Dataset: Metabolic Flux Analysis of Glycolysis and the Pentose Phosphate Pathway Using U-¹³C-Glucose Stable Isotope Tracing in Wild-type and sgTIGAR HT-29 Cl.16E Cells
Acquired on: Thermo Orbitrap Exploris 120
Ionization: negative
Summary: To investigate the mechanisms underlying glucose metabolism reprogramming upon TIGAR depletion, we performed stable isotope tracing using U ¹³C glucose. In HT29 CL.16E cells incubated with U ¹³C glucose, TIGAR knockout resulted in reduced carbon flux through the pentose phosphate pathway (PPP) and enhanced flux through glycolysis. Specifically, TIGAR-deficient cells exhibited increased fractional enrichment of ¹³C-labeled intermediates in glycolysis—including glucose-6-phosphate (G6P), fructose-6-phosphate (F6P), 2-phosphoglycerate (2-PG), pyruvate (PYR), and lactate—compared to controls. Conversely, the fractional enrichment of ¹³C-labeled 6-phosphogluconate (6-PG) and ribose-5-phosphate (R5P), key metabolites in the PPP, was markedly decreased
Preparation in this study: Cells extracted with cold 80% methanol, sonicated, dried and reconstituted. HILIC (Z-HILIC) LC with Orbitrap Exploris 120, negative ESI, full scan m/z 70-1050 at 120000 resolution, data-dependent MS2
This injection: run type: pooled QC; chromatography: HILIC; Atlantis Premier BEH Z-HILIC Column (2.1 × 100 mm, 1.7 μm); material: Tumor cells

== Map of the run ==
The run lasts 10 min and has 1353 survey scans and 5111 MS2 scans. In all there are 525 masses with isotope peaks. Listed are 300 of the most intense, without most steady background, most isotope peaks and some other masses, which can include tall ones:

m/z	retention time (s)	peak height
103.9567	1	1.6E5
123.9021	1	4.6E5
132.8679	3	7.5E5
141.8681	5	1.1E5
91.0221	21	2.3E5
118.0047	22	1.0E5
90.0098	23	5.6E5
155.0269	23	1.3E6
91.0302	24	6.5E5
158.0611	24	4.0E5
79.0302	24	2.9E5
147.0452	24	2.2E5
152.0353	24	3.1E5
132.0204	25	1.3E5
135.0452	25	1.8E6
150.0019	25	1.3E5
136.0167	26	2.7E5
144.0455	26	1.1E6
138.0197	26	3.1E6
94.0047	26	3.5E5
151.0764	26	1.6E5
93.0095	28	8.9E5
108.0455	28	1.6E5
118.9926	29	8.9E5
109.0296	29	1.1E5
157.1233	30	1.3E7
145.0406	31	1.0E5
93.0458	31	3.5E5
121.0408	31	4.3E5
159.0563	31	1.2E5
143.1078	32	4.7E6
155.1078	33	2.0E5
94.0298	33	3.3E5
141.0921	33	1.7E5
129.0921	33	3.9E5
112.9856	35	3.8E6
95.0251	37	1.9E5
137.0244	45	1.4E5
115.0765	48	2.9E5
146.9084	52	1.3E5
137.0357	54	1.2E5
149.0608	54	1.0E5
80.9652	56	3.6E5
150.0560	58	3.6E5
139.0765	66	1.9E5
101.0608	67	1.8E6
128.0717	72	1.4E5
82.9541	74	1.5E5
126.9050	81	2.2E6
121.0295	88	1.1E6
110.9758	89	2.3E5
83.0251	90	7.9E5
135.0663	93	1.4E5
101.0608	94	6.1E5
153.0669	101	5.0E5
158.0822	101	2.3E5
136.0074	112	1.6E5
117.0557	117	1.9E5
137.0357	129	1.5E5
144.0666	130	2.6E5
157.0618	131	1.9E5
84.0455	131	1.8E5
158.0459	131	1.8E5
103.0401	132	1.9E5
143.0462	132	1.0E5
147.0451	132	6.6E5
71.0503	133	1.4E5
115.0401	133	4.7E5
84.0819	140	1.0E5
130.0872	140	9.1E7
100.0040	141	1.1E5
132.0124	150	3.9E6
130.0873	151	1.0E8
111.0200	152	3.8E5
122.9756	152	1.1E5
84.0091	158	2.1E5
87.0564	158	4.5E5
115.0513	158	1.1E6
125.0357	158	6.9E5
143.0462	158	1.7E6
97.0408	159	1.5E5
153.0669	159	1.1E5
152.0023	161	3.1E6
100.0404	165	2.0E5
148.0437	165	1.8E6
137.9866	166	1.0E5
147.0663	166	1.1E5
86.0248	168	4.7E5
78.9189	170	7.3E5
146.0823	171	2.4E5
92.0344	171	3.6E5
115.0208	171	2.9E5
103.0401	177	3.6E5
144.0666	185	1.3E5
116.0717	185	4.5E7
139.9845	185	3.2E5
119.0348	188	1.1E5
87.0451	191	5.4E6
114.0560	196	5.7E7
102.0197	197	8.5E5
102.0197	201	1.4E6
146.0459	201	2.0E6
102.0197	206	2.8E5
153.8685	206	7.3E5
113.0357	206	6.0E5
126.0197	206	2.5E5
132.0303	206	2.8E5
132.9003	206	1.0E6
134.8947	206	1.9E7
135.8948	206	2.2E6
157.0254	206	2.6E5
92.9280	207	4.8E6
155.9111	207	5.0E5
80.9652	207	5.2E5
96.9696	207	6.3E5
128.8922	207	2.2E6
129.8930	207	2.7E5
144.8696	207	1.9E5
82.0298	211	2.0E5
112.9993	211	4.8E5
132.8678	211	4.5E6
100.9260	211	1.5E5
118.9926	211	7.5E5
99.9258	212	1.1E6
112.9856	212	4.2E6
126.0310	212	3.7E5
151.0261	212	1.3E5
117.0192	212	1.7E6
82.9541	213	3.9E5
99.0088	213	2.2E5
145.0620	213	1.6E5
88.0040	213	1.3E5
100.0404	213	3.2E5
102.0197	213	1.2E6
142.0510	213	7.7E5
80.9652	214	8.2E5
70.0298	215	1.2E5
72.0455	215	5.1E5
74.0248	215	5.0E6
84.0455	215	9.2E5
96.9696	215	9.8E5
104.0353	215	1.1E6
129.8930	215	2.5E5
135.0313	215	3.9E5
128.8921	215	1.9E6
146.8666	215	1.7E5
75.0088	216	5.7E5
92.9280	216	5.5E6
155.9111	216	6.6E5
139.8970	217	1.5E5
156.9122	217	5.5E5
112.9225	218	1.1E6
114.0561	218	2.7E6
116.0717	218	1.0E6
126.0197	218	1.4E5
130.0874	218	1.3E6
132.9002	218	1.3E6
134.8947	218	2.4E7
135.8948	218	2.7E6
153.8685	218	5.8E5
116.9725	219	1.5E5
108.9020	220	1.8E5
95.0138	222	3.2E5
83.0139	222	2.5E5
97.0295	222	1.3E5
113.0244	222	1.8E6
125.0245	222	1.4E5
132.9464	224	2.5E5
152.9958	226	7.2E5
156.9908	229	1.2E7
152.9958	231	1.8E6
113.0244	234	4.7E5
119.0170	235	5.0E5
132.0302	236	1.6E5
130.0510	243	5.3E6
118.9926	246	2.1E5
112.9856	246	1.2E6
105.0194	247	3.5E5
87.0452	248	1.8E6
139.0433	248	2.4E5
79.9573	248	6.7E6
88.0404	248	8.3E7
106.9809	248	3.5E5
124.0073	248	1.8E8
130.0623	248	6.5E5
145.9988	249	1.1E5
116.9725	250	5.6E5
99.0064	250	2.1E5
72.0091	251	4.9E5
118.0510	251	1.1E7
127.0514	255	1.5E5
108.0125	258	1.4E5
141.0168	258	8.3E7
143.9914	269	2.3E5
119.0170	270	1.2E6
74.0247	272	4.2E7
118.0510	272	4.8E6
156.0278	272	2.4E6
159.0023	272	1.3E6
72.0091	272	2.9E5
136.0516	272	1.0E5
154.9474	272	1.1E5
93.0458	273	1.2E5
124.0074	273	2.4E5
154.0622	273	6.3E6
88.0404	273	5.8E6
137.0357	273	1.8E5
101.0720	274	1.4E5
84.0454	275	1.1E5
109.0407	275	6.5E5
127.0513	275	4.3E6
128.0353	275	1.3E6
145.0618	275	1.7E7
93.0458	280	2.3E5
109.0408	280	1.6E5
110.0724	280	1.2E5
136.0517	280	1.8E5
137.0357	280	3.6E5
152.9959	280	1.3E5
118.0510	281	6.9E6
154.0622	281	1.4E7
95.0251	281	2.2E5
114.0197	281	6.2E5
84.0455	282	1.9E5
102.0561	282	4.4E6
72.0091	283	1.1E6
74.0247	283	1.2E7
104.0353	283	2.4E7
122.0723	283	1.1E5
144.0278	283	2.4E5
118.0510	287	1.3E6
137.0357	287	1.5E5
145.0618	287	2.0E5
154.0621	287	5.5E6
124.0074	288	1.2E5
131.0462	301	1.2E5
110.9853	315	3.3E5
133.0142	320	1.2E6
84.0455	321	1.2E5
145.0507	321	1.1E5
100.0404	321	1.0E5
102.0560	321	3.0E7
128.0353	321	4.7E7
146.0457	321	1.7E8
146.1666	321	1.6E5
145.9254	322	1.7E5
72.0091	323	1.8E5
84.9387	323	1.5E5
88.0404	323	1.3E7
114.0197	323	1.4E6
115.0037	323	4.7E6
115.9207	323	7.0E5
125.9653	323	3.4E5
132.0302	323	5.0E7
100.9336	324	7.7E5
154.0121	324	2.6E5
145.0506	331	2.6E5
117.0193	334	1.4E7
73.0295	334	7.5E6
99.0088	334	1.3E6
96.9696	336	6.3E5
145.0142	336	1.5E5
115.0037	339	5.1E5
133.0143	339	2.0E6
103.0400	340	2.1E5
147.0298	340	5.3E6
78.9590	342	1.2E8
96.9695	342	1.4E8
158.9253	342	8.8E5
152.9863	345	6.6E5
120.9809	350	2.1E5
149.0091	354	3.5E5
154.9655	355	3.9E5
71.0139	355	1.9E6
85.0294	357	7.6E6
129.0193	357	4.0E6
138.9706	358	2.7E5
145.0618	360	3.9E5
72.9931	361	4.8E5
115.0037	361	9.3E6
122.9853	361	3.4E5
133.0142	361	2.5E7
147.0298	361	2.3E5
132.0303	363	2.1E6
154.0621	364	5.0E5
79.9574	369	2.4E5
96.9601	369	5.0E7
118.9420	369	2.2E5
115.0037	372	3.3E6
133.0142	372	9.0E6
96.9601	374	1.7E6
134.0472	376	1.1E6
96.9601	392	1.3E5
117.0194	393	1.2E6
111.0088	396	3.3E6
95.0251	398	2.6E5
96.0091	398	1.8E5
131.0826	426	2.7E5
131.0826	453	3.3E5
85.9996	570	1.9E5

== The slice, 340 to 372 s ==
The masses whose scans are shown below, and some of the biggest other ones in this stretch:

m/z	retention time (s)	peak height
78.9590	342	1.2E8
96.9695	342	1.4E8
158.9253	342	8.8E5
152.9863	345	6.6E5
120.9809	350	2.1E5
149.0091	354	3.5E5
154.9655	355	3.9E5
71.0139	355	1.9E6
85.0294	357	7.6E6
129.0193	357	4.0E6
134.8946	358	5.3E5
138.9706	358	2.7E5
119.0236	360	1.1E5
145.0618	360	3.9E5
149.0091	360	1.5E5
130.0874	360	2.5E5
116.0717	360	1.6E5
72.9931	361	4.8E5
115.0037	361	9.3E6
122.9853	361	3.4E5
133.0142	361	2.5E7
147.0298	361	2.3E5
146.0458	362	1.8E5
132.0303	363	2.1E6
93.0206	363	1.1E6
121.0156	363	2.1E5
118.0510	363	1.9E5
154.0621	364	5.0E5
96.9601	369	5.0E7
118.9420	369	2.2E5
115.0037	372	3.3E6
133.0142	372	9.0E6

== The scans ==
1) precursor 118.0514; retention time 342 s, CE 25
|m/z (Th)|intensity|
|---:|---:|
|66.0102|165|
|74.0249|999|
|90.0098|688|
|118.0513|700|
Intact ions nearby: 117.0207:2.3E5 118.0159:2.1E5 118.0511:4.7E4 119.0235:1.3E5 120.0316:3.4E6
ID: [M-H]- of C4H9NO3; best candidate, uncertain: threonine, CC(O)C(N)C(=O)O. (p = 0.66) The spectrum may be mixed.
Candidates for C4H9NO3 [M-H]-, with the chance of each: 66% threonine, CC(O)C(N)C(=O)O; 5% 1-amino-1,3-dihydroxybutan-2-one, CC(O)C(=O)C(N)O; 29% none of these

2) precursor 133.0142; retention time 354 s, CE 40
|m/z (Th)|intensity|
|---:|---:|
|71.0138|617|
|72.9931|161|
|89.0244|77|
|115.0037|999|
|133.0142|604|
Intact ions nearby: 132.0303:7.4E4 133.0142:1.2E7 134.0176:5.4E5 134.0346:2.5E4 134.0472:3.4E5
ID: [M-H]- of Malic acid (C4H6O5); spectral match. O=C(O)CC(O)C(=O)O

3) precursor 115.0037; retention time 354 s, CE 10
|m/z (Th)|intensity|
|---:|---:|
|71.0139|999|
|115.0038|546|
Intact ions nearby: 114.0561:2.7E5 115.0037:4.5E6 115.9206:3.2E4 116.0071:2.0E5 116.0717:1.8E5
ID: Elutes with scan 2, and together they fit one molecule, C4H6O5, as [M-H]- there and [M-H-H2O]- here. So this ion is probably C4H3O4-.

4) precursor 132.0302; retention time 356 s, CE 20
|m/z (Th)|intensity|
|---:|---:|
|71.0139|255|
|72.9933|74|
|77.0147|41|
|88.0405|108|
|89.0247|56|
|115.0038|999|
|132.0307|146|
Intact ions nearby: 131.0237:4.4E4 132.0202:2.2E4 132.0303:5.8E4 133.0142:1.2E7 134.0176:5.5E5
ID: The ion is C4H6NO4-. (p = 1.00)

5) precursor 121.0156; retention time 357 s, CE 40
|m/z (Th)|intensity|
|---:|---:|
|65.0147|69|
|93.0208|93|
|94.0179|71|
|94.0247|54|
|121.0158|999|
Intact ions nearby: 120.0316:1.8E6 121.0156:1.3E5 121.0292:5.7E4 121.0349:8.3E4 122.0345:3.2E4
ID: Ion formula probably C4HN4O-. (p = 0.73) The spectrum may be mixed.

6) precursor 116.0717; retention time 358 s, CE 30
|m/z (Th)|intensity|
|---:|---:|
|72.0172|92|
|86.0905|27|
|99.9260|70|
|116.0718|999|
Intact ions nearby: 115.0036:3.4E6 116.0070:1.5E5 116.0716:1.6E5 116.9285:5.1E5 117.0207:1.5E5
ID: Ion C5H10NO2-, likely [M-H]- of C5H11NO2; structure open. The spectrum may be mixed.

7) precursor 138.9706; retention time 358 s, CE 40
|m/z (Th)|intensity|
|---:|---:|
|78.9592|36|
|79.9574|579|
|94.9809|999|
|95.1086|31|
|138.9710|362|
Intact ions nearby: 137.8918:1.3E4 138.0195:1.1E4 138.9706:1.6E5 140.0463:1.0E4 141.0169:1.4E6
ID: [M-H]- of C2H4O5S, probably Sulfoacetic acid, O=C(O)CS(=O)(=O)O. (p = 0.81). Likely class: Organic sulfonic acids and derivatives.
Candidates for C2H4O5S [M-H]-, with the chance of each: 81% Sulfoacetic acid, O=C(O)CS(=O)(=O)O; 19% none of these

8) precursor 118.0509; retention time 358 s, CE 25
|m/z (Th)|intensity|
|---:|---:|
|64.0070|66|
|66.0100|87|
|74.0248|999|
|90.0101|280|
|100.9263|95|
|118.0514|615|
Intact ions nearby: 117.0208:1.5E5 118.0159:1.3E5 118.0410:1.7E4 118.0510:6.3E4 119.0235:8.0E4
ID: [M-H]- of C4H9NO3; best candidate, uncertain: threonine, CC(O)C(N)C(=O)O. (p = 0.66) The spectrum may be mixed.
Candidates for C4H9NO3 [M-H]-, with the chance of each: 66% threonine, CC(O)C(N)C(=O)O; 5% 1-amino-1,3-dihydroxybutan-2-one, CC(O)C(=O)C(N)O; 29% none of these

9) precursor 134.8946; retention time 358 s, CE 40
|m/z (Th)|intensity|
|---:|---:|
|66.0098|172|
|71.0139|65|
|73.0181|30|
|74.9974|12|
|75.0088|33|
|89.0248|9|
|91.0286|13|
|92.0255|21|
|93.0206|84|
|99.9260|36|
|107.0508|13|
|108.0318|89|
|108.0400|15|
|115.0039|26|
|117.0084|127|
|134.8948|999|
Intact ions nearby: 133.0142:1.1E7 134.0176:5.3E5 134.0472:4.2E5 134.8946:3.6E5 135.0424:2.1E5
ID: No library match. Formula: undetermined. The spectrum may be mixed.

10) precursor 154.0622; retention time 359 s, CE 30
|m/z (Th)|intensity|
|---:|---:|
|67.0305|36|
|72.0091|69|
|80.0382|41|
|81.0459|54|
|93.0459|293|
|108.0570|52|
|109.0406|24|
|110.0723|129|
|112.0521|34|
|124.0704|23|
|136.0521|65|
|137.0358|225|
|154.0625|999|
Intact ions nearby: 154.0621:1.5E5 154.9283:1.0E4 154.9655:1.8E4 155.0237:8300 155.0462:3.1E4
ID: Neutral losses: H3N (ammonia) to 137.0358, CO2 (carbon dioxide) to 110.0723. Level 2: histidine | C6H9N3O2 | [M-H]- | C(c1c[nH]cn1)C(N)C(=O)O Stereochemistry is not determined.

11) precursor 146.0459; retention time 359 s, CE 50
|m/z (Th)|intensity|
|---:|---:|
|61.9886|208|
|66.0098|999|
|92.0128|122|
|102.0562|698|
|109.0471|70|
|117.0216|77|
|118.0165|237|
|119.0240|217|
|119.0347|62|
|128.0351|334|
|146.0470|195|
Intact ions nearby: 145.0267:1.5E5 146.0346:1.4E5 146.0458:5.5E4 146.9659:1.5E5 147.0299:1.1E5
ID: The ion is C5H8NO4-. The spectrum may be mixed.

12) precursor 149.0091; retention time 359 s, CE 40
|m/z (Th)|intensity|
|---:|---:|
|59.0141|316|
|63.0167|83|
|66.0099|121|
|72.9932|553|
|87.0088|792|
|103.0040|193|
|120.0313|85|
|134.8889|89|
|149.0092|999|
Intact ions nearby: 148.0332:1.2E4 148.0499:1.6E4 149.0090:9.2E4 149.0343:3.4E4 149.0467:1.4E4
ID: Fragment formulas: 103.0040 C3H3O4-, 87.0088 C3H3O3-, 72.9932 C2HO3-, 59.0141 C2H3O2-. The ion is C4H5O6-. (p = 1.00) Likely class: Organooxygen compounds.

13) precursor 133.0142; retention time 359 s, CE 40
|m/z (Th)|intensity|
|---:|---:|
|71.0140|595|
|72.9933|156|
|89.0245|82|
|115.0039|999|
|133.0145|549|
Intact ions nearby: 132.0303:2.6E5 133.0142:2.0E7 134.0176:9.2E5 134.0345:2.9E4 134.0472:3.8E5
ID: Assigned product ions: 115.0039 C4H3O4-, 71.0140 C3H3O2-. [M-H]-, C4H6O5, O=C(O)CC(O)C(=O)O, Malic acid [level 2] Regioisomers cannot be ruled out by MS2.

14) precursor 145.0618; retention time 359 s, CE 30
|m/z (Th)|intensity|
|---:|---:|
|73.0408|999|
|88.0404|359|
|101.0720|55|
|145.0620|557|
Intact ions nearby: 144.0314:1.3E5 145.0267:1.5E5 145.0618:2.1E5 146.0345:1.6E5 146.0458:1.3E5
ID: Fragment formulas: 88.0404 C3H6NO2-, 73.0408 C2H5N2O-. Ion C5H9N2O3-, likely [M-H]- of C5H10N2O3; structure open. (p = 1.00). Likely class: Carboxylic acids and derivatives.
Candidates for C5H10N2O3 [M-H]-, with the chance of each: 35% 3-[(2-aminoacetyl)amino]propanoic acid, NCC(=O)NCCC(=O)O; 25% Glycyl-Alanine, CC(NC(=O)CN)C(=O)O; 40% none of these

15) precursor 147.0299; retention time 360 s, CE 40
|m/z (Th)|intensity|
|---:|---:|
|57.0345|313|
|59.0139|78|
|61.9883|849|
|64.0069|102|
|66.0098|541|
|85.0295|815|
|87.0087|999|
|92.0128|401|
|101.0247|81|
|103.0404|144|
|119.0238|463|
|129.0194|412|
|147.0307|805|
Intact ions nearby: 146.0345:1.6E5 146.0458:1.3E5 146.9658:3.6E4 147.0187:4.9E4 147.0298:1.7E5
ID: The ion is C5H7O5-. This scan alone may not settle the call. (p = 0.93)

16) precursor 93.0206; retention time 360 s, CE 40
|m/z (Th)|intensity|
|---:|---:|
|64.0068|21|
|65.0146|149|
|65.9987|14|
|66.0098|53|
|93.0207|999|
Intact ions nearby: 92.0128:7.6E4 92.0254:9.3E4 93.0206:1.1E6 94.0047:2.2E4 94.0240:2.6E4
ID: Ion C3HN4-, likely [M-H]- of C3H2N4; structure open.

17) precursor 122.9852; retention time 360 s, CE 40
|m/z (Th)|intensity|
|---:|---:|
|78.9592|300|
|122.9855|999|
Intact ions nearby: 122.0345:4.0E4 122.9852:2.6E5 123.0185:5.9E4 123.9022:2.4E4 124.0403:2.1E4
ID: Ion C2H4O4P-, likely [M-H]- of C2H5O4P; structure open. (p = 0.98).
Candidates for C2H5O4P [M-H]-, with the chance of each: 18% 1-hydroxyethenylphosphonic acid, C=C(O)P(=O)(O)O; 18% phosphonoacetaldehyde, O=CCP(=O)(O)O; 10% oxiran-2-ylphosphonic acid, O=P(O)(O)C1CO1; 54% none of these

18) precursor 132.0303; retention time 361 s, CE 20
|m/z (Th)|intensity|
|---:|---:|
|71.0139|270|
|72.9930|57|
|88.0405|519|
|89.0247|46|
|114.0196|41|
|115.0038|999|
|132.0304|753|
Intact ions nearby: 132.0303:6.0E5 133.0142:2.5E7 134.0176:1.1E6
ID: The ion is C4H6NO4-. (p = 1.00)

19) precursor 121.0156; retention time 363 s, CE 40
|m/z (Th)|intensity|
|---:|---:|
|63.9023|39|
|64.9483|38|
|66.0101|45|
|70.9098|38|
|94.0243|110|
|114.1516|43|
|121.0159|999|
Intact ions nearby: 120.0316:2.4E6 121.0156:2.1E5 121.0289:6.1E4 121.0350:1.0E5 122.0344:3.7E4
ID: Ion formula probably C4HN4O-. This scan alone may not settle the call.

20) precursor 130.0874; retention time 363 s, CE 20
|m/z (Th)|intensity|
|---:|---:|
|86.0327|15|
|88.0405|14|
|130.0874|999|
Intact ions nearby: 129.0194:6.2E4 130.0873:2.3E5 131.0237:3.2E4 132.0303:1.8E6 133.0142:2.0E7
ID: The ion is C6H12NO2-. This scan alone may not settle the call.

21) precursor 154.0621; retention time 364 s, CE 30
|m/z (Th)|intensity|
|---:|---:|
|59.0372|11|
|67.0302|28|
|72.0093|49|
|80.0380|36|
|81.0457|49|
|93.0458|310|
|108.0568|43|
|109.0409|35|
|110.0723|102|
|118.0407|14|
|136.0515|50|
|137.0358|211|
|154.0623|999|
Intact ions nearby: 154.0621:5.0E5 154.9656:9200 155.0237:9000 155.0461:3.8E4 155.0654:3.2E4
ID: Losses: H3N (ammonia) to 137.0358, CO2 (carbon dioxide) to 110.0723. Level 2: histidine | C6H9N3O2 | [M-H]- | NC(Cc1c[nH]cn1)C(=O)O Regioisomers cannot be ruled out by MS2.

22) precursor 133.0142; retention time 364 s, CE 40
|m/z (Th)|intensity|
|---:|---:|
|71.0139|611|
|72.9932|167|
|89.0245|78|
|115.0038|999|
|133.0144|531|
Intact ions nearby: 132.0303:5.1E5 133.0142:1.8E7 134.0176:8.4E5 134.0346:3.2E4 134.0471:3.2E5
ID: Level 2: Malic acid | C4H6O5 | [M-H]- | O=C(O)CC(O)C(=O)O

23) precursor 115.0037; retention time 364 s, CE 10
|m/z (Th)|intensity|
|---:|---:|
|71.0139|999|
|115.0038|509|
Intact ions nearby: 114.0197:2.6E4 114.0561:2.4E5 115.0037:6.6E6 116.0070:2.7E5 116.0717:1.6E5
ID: Comes out with scan 2, and together they fit one molecule, C4H6O5, as [M-H]- there and [M-H-H2O]- here. The ion is then C4H3O4-.

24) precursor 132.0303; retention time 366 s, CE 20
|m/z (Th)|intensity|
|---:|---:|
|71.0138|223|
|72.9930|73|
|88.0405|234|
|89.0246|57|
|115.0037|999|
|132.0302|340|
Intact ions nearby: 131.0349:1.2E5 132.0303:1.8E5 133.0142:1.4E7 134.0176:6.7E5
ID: The ion is C4H6NO4-. (p = 1.00)

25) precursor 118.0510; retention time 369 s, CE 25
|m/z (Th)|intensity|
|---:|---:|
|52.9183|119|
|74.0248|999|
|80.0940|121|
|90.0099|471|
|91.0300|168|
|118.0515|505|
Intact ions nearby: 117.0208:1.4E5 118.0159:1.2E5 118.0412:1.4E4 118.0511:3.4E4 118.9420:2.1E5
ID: Ion C4H8NO3-, likely [M-H]- of C4H9NO3; structure open. (p = 0.97).
Candidates for C4H9NO3 [M-H]-, with the chance of each: 37% threonine, CC(O)C(N)C(=O)O; 6% .gamma.-Amino-.beta.-hydroxybutyric acid, NCC(O)CC(=O)O; 6% O-methylserine, COCC(N)C(=O)O; 51% none of these

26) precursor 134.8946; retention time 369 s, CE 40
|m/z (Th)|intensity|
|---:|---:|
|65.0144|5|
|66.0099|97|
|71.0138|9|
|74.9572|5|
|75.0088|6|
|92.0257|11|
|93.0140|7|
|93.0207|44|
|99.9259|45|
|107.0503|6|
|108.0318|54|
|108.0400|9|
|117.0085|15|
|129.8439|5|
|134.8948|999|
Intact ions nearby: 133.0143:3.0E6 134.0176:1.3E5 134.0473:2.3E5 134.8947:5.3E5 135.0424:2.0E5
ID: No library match. Formula: undetermined.

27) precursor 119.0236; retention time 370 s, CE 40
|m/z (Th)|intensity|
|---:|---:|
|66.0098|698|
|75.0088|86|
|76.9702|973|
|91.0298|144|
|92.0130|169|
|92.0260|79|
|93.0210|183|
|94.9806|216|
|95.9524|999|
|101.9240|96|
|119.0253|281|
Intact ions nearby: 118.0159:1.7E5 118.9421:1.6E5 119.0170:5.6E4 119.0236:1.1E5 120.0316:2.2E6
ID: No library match. Formula: undetermined. Small ions: 91.0298 C5H3N2-, 75.0088 C2H3O3-. The spectrum may be mixed.

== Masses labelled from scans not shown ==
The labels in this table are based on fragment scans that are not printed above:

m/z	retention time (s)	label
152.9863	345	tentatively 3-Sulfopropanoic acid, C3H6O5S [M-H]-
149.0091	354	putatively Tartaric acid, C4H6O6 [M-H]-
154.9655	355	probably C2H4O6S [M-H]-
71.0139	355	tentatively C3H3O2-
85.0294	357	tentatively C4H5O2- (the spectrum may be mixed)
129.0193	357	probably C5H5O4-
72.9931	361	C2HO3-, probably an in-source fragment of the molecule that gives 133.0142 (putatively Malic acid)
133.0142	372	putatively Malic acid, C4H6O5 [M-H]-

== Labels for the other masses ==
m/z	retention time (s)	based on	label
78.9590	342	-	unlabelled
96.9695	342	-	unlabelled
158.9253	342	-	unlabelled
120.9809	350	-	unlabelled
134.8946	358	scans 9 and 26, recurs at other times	unlabelled (perhaps background, or a peak's tail)
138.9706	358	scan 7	likely Sulfoacetic acid, C2H4O5S [M-H]-
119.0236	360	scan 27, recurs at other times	unlabelled (perhaps background, or a peak's tail)
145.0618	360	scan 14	probably C5H10N2O3 [M-H]-
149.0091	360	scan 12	C4H5O6-
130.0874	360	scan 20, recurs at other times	probably C6H12NO2- (perhaps background, or a peak's tail)
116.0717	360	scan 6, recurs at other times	probably C5H11NO2 [M-H]- (the spectrum may be mixed) (perhaps background, or a peak's tail)
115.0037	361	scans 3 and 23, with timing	probably [M-H-H2O]- of the molecule that gives 133.0142 (putatively Malic acid)
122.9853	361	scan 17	probably C2H5O4P [M-H]-
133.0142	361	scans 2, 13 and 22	putatively Malic acid, C4H6O5 [M-H]-
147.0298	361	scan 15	probably C5H7O5-
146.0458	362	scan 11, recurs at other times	probably C5H8NO4- (the spectrum may be mixed) (perhaps background, or a peak's tail)
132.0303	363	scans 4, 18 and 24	C4H6NO4-
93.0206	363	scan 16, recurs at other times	probably C3H2N4 [M-H]- (perhaps background, or a peak's tail)
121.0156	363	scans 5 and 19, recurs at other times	tentatively C4HN4O- (the spectrum may be mixed) (perhaps background, or a peak's tail)
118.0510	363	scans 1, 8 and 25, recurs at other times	tentatively threonine, C4H9NO3 [M-H]- (the spectrum may be mixed) (perhaps background, or a peak's tail)
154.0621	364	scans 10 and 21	putatively histidine, C6H9N3O2 [M-H]-
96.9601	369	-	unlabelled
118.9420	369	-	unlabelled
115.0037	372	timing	probably [M-H-H2O]- of the molecule that gives 133.0142 (putatively Malic acid)

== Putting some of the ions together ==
- At 361 s, 3 masses probably come from one molecule, putatively Malic acid (C4H6O5): 133.0142 [M-H]-, 115.0037 [M-H-H2O]- and 72.9931 fragment.
- At 372 s, 2 masses probably come from one molecule, putatively Malic acid (C4H6O5): 133.0142 [M-H]- and 115.0037 [M-H-H2O]-.